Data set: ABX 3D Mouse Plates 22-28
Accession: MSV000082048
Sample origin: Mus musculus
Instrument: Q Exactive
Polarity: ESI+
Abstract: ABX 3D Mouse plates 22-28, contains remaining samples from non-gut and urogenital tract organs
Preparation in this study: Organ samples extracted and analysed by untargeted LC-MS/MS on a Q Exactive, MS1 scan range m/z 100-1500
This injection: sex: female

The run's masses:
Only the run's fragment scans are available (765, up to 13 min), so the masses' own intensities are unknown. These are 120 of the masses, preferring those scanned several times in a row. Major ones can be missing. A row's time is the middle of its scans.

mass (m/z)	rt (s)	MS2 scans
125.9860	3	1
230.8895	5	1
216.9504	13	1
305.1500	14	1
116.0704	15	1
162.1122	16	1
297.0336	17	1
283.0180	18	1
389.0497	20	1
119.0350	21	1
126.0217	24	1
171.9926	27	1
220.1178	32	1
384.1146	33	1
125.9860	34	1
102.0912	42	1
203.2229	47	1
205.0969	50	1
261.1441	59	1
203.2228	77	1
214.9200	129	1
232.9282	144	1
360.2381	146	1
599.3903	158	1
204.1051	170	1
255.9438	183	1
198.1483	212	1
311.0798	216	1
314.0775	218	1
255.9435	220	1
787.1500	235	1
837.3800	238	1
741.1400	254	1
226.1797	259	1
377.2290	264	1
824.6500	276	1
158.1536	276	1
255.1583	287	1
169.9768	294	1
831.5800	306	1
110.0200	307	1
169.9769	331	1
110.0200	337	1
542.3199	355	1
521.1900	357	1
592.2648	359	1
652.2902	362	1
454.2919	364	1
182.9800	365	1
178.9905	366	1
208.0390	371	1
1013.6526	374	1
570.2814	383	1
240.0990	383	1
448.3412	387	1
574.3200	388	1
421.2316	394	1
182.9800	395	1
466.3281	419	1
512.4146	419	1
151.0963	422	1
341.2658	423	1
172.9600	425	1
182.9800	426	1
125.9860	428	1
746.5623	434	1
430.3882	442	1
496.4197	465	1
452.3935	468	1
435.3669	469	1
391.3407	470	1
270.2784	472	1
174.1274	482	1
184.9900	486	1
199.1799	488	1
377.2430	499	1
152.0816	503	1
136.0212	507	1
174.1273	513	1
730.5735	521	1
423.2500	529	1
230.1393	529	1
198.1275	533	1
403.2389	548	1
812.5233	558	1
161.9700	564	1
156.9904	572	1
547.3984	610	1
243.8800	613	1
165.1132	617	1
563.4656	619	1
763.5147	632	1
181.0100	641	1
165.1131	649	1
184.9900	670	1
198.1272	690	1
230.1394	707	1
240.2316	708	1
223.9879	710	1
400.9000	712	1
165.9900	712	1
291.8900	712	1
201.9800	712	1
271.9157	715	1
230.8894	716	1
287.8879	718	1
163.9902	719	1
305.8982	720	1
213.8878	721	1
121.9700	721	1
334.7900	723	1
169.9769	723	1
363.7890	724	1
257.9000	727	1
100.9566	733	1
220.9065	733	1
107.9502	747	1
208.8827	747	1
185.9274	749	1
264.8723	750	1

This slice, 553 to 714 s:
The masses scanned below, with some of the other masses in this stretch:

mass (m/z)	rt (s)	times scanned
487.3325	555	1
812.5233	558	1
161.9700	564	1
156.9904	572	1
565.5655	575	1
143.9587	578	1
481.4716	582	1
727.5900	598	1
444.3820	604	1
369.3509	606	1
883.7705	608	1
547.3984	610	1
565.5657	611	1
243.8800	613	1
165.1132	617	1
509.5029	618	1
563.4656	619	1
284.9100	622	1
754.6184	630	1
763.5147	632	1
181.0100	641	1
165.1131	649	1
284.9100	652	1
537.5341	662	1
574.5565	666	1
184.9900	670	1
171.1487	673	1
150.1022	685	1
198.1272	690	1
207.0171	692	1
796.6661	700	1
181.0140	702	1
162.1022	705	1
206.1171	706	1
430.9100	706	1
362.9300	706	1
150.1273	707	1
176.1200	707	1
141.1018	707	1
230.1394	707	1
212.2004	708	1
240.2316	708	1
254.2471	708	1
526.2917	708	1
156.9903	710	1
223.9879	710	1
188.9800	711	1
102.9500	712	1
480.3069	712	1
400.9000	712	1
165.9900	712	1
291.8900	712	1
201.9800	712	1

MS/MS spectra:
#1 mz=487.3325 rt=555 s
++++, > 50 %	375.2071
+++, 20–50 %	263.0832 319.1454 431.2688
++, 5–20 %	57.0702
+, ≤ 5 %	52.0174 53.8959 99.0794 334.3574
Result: Ion C30H48O3P+, likely [M+H]+ of C30H47O3P; structure open. Likely class: Benzene and substituted derivatives.
Fragment ions: 57.0702 C4H9+; 263.0832 C14H16O3P+; 319.1454 C18H24O3P+; 375.2071 C22H32O3P+
Candidates for C30H47O3P [M+H]+, with the chance of each: CCP(=O)(Oc1ccc(C(C)(C)C)cc1C(C)(C)C)Oc1ccc(C(C)(C)C)cc1C(C)(C)C (in silico): 0.08; bis(2,4-ditert-butyl-6-methylphenyl) hydrogen phosphite, Cc1cc(C(C)(C)C)cc(C(C)(C)C)c1OP(O)Oc1c(C)cc(C(C)(C)C)cc1C(C)(C)C: 0.06; bis(2,4-ditert-butylphenyl) ethyl phosphite, CCOP(Oc1ccc(C(C)(C)C)cc1C(C)(C)C)Oc1ccc(C(C)(C)C)cc1C(C)(C)C: 0.04; bis(2,6-ditert-butyl-4-methylphenyl) hydrogen phosphite, Cc1cc(C(C)(C)C)c(OP(O)Oc2c(C(C)(C)C)cc(C)cc2C(C)(C)C)c(C(C)(C)C)c1: 0.04; other: 0.78

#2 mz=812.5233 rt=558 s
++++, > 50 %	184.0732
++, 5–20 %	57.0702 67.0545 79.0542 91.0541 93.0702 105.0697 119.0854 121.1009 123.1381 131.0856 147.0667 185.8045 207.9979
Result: Precursor ion composition C47H75NO8P+; no structure assigned.
Fragment ions: 57.0702 C4H9+; 67.0545 C5H7+; 79.0542 C6H7+; 91.0541 C7H7+; 93.0702 C7H9+; 105.0697 C8H9+; 119.0854 C9H11+; 121.1009 C9H13+; 131.0856 C10H11+; 184.0732 C5H15NO4P+

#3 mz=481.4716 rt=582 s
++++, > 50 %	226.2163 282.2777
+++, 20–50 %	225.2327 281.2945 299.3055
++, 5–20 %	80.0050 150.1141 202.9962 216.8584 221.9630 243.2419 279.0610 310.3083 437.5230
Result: Ion C30H61N2O2+, likely [M+H]+ of C30H60N2O2; structure open.
Fragment ions: 225.2327 C14H29N2+; 226.2163 C14H28NO+; 243.2419 C14H31N2O+; 281.2945 C18H37N2+; 282.2777 C18H36NO+; 299.3055 C18H39N2O+
Candidates for C30H60N2O2 [M+H]+, with the chance of each: CCCCCCCCCCCCCCCC(=O)NCCNC(=O)CCCCCCCCCCC (in silico): 0.18; other: 0.82

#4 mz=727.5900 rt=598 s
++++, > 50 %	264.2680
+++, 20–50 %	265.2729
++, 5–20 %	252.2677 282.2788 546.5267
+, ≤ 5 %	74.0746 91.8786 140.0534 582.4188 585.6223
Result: Probably HexCer 36:2;O2, C42H79NO8, as [M+H]+. What was isolated is the M+1 isotope of that ion.

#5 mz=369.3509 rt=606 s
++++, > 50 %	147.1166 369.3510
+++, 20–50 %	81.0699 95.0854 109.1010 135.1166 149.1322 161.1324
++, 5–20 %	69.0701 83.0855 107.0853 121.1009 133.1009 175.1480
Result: Ion formula C27H45+; adduct and structure open. Likely class: Steroids and steroid derivatives.
Fragment ions: 69.0701 C5H9+; 81.0699 C6H9+; 83.0855 C6H11+; 95.0854 C7H11+; 107.0853 C8H11+; 109.1010 C8H13+; 121.1009 C9H13+; 133.1009 C10H13+; 135.1166 C10H15+; 147.1166 C11H15+; 149.1322 C11H17+; 161.1324 C12H17+; 175.1480 C13H19+; 369.3510 C27H45+ (precursor)

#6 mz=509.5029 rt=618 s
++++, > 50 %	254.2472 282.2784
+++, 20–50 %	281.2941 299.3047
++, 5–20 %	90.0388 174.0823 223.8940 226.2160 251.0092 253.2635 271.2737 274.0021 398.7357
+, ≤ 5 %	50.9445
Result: Ion C32H65N2O2+, likely [M+H]+ of C32H64N2O2; structure open. Likely class: Fatty Acyls.
Fragment ions: 226.2160 C14H28NO+; 253.2635 C16H33N2+; 254.2472 C16H32NO+; 271.2737 C16H35N2O+; 281.2941 C18H37N2+; 282.2784 C18H36NO+; 299.3047 C18H39N2O+
Candidates for C32H64N2O2 [M+H]+, with the chance of each: N-[2-(tetradecanoylamino)ethyl]hexadecanamide, CCCCCCCCCCCCCCCC(=O)NCCNC(=O)CCCCCCCCCCCCC: 0.50; other: 0.50

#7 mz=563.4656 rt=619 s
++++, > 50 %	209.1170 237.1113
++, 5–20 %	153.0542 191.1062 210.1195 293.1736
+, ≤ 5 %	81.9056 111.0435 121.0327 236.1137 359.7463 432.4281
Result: Ion C35H63O5+, likely [M+H]+ of C35H62O5; structure open.
Fragment ions: 153.0542 C8H9O3+; 191.1062 C12H15O2+; 209.1170 C12H17O3+; 237.1113 C13H17O4+; 293.1736 C17H25O4+

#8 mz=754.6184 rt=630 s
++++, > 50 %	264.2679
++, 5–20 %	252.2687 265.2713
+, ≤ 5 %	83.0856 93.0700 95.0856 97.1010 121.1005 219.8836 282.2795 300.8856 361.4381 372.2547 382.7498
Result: HexCer 18:1;O2/20:1, C44H83NO8, [M+H]+; hexosylceramide by its class-specific fragments.
Fragment ions: 252.2687 C17H34N+; 264.2679 C18H34N+; 282.2795 C18H36NO+

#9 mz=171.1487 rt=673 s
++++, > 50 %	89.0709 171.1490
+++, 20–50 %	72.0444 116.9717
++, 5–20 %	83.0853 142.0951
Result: Ion C9H19N2O+, likely [M+H]+ of C9H18N2O; structure open.
Fragment ions: 72.0444 C3H6NO+ (C6H13N lost); 83.0853 C6H11+ (C3H8N2O lost); 89.0709 C3H9N2O+ (C6H10 lost); 171.1490 C9H19N2O+ (precursor)
Candidates for C9H18N2O [M+H]+, with the chance of each: 3-Cyclohexyl-1,1-dimethylurea, CN(C)C(=O)NC1CCCCC1: 0.24; other: 0.76

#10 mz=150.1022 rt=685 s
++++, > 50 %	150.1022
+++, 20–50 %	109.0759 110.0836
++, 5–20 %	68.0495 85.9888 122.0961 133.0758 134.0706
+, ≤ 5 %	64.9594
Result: Ion formula C8H12N3+; adduct and structure open.
Fragment ions: 68.0495 C4H6N+ (C4H6N2 lost); 109.0759 C6H9N2+ (C2H3N lost); 133.0758 C8H9N2+ (NH3 lost); 134.0706 C7H8N3+ (CH4 lost); 150.1022 C8H12N3+ (precursor)

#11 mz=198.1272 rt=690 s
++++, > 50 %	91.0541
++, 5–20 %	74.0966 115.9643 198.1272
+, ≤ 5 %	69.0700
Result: Ion formula C14H16N+; adduct and structure open.
Fragment ions: 69.0700 C5H9+; 91.0541 C7H7+; 198.1272 C14H16N+ (precursor)

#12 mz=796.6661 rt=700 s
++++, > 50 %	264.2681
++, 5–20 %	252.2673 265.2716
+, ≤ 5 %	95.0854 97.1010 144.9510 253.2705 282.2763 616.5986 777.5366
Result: [M+H]+ of HexCer 18:1;O2/23:1, C47H89NO8 (rule-based lipid annotation).
Fragment ions: 252.2673 C17H34N+; 264.2681 C18H34N+

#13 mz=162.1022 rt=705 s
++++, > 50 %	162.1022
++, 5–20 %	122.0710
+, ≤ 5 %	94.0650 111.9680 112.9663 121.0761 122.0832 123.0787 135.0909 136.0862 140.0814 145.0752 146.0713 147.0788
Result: Ion formula C9H12N3+; adduct and structure open.
Fragment ions: 94.0650 C6H8N+ (C3H4N2 lost); 121.0761 C7H9N2+ (C2H3N lost); 122.0710 C6H8N3+ (C3H4 lost); 122.0832 C7H10N2+•; 135.0909 C8H11N2+ (HCN lost); 136.0862 C7H10N3+ (C2H2 lost); 145.0752 C9H9N2+ (NH3 lost); 146.0713 C8H8N3+ (CH4 lost); 147.0788 C8H9N3+•; 162.1022 C9H12N3+ (precursor)

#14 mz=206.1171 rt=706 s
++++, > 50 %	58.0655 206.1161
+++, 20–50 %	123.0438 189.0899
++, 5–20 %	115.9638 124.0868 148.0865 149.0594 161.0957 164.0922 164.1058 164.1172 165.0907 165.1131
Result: Ion formula C12H16NO2+; adduct and structure open.
Fragment ions: 58.0655 C3H8N+; 123.0438 C7H7O2+ (C5H9N lost); 149.0594 C9H9O2+ (C3H7N lost); 161.0957 C11H13O+ (CH3NO lost); 164.1058 C10H14NO+ (C2H2O lost); 165.0907 C10H13O2+ (C2H3N lost); 189.0899 C12H13O2+ (NH3 lost); 206.1161 C12H16NO2+ (precursor)

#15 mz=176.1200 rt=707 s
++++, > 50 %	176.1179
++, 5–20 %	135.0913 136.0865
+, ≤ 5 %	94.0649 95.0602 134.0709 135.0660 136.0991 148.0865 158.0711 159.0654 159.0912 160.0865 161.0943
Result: Ion formula C10H14N3+; adduct and structure open.
Fragment ions: 94.0649 C6H8N+ (C4H6N2 lost); 95.0602 C5H7N2+ (C5H7N lost); 134.0709 C7H8N3+ (C3H6 lost); 135.0913 C8H11N2+ (C2H3N lost); 136.0865 C7H10N3+ (C3H4 lost); 136.0991 C8H12N2+•; 148.0865 C8H10N3+ (C2H4 lost); 159.0912 C10H11N2+ (NH3 lost); 160.0865 C9H10N3+ (CH4 lost); 161.0943 C9H11N3+•; 176.1179 C10H14N3+ (precursor)

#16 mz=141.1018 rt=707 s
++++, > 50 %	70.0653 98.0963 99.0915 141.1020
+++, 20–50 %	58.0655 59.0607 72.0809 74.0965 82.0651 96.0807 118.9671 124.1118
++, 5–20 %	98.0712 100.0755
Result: Ion formula C7H13N2O+; adduct and structure open.
Fragment ions: 58.0655 C3H8N+ (C4H5NO lost); 59.0607 C2H7N2+ (C5H6O lost); 70.0653 C4H8N+ (C3H5NO lost); 72.0809 C4H10N+ (C3H3NO lost); 74.0965 C4H12N+ (C3HNO lost); 82.0651 C5H8N+ (C2H5NO lost); 96.0807 C6H10N+ (CH3NO lost); 98.0963 C6H12N+ (HNCO lost); 99.0915 C5H11N2+ (C2H2O lost); 100.0755 C5H10NO+ (C2H3N lost); 141.1020 C7H13N2O+ (precursor)

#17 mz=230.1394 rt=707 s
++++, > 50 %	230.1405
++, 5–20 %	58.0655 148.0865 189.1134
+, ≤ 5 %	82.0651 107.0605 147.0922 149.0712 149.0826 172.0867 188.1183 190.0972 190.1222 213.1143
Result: Ion formula C12H16N5+; adduct and structure open. Likely class: Diazines.
Fragment ions: 58.0655 C3H8N+; 82.0651 C5H8N+; 107.0605 C6H7N2+; 147.0922 C9H11N2+ (C3H5N3 lost); 148.0865 C8H10N3+ (C4H6N2 lost); 149.0826 C7H9N4+ (C5H7N lost); 172.0867 C10H10N3+ (C2H6N2 lost); 188.1183 C11H14N3+ (CH2N2 lost); 189.1134 C10H13N4+ (C2H3N lost); 230.1405 C12H16N5+ (precursor)

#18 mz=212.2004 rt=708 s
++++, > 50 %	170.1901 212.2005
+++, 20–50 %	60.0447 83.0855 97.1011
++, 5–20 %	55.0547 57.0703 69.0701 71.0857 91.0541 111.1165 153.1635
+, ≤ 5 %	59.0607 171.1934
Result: Ion formula C13H26NO+; adduct and structure open.
Fragment ions: 55.0547 C4H7+; 57.0703 C4H9+; 60.0447 C2H6NO+; 69.0701 C5H9+; 71.0857 C5H11+; 83.0855 C6H11+; 91.0541 C7H7+; 97.1011 C7H13+; 111.1165 C8H15+; 153.1635 C11H21+ (C2H5NO lost); 170.1901 C11H24N+ (C2H2O lost); 212.2005 C13H26NO+ (precursor)

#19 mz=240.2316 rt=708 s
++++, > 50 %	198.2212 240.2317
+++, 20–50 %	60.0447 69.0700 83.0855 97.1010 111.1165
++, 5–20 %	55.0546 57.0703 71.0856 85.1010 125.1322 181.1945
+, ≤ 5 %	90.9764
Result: Ion formula C15H30NO+; adduct and structure open.
Fragment ions: 55.0546 C4H7+; 57.0703 C4H9+; 60.0447 C2H6NO+; 69.0700 C5H9+; 71.0856 C5H11+; 83.0855 C6H11+; 85.1010 C6H13+; 97.1010 C7H13+; 111.1165 C8H15+; 125.1322 C9H17+; 181.1945 C13H25+ (C2H5NO lost); 198.2212 C13H28N+ (C2H2O lost); 240.2317 C15H30NO+ (precursor)

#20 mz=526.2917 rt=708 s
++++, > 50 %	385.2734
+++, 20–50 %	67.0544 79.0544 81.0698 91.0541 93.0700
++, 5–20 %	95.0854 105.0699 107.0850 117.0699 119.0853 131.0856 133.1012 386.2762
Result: LPE 22:6, C27H44NO7P, [M+H]+; lysophosphatidylethanolamine by its class-specific fragments.
Fragment ions: 67.0544 C5H7+; 79.0544 C6H7+; 81.0698 C6H9+; 91.0541 C7H7+; 93.0700 C7H9+; 95.0854 C7H11+; 105.0699 C8H9+; 107.0850 C8H11+; 117.0699 C9H9+; 119.0853 C9H11+; 131.0856 C10H11+; 133.1012 C10H13+; 385.2734 C25H37O3+

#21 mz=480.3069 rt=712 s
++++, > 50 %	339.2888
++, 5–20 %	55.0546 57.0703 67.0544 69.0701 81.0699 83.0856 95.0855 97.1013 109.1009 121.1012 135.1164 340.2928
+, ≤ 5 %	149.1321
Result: lysophosphatidylethanolamine; LPE 18:1; C23H46NO7P; [M+H]+.
Fragment ions: 55.0546 C4H7+; 57.0703 C4H9+; 67.0544 C5H7+; 69.0701 C5H9+; 81.0699 C6H9+; 83.0856 C6H11+; 95.0855 C7H11+; 97.1013 C7H13+; 109.1009 C8H13+; 121.1012 C9H13+; 135.1164 C10H15+; 149.1321 C11H17+; 339.2888 C21H39O3+

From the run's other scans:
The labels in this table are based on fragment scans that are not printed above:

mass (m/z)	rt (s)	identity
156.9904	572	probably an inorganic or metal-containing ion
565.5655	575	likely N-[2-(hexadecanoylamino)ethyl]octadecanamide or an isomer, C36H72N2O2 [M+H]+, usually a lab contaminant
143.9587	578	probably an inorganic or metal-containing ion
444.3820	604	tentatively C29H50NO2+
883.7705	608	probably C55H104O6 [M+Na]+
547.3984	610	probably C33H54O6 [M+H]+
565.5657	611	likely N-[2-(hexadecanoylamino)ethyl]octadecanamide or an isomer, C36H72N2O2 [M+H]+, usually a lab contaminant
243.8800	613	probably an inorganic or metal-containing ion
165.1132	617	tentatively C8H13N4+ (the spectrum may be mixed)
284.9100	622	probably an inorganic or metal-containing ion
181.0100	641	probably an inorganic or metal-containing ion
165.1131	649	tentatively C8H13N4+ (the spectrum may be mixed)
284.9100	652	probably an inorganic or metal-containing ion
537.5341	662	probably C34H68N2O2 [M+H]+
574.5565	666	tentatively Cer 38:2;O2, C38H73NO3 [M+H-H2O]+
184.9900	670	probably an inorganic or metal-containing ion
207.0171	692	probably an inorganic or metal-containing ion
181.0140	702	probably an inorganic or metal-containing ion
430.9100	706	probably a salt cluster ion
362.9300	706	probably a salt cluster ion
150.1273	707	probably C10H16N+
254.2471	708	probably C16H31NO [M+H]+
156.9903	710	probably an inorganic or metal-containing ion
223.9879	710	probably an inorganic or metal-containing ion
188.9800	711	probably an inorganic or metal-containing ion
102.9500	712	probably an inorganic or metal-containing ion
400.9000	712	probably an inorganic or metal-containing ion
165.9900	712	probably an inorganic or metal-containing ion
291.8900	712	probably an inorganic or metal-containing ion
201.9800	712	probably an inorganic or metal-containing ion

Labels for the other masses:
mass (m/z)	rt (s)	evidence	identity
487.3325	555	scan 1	probably C30H47O3P [M+H]+
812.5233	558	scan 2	C47H75NO8P+
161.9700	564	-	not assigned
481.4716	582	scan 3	probably C30H60N2O2 [M+H]+
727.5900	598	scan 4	perhaps an isotope peak of C42H80NO8+
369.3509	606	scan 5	C27H45+
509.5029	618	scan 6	probably C32H64N2O2 [M+H]+
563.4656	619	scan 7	probably C35H62O5 [M+H]+
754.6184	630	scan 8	HexCer 18:1;O2/20:1, C44H83NO8 [M+H]+
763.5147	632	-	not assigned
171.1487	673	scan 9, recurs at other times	probably C9H18N2O [M+H]+ (perhaps background, or a peak's tail)
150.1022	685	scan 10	C8H12N3+
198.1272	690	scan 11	C14H16N+
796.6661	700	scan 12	HexCer 18:1;O2/23:1, C47H89NO8 [M+H]+
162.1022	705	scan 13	C9H12N3+
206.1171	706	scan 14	C12H16NO2+
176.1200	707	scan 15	C10H14N3+
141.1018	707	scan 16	C7H13N2O+
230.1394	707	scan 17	C12H16N5+
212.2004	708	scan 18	C13H26NO+
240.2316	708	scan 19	C15H30NO+
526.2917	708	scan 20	LPE 22:6, C27H44NO7P [M+H]+
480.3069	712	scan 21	LPE 18:1, C23H46NO7P [M+H]+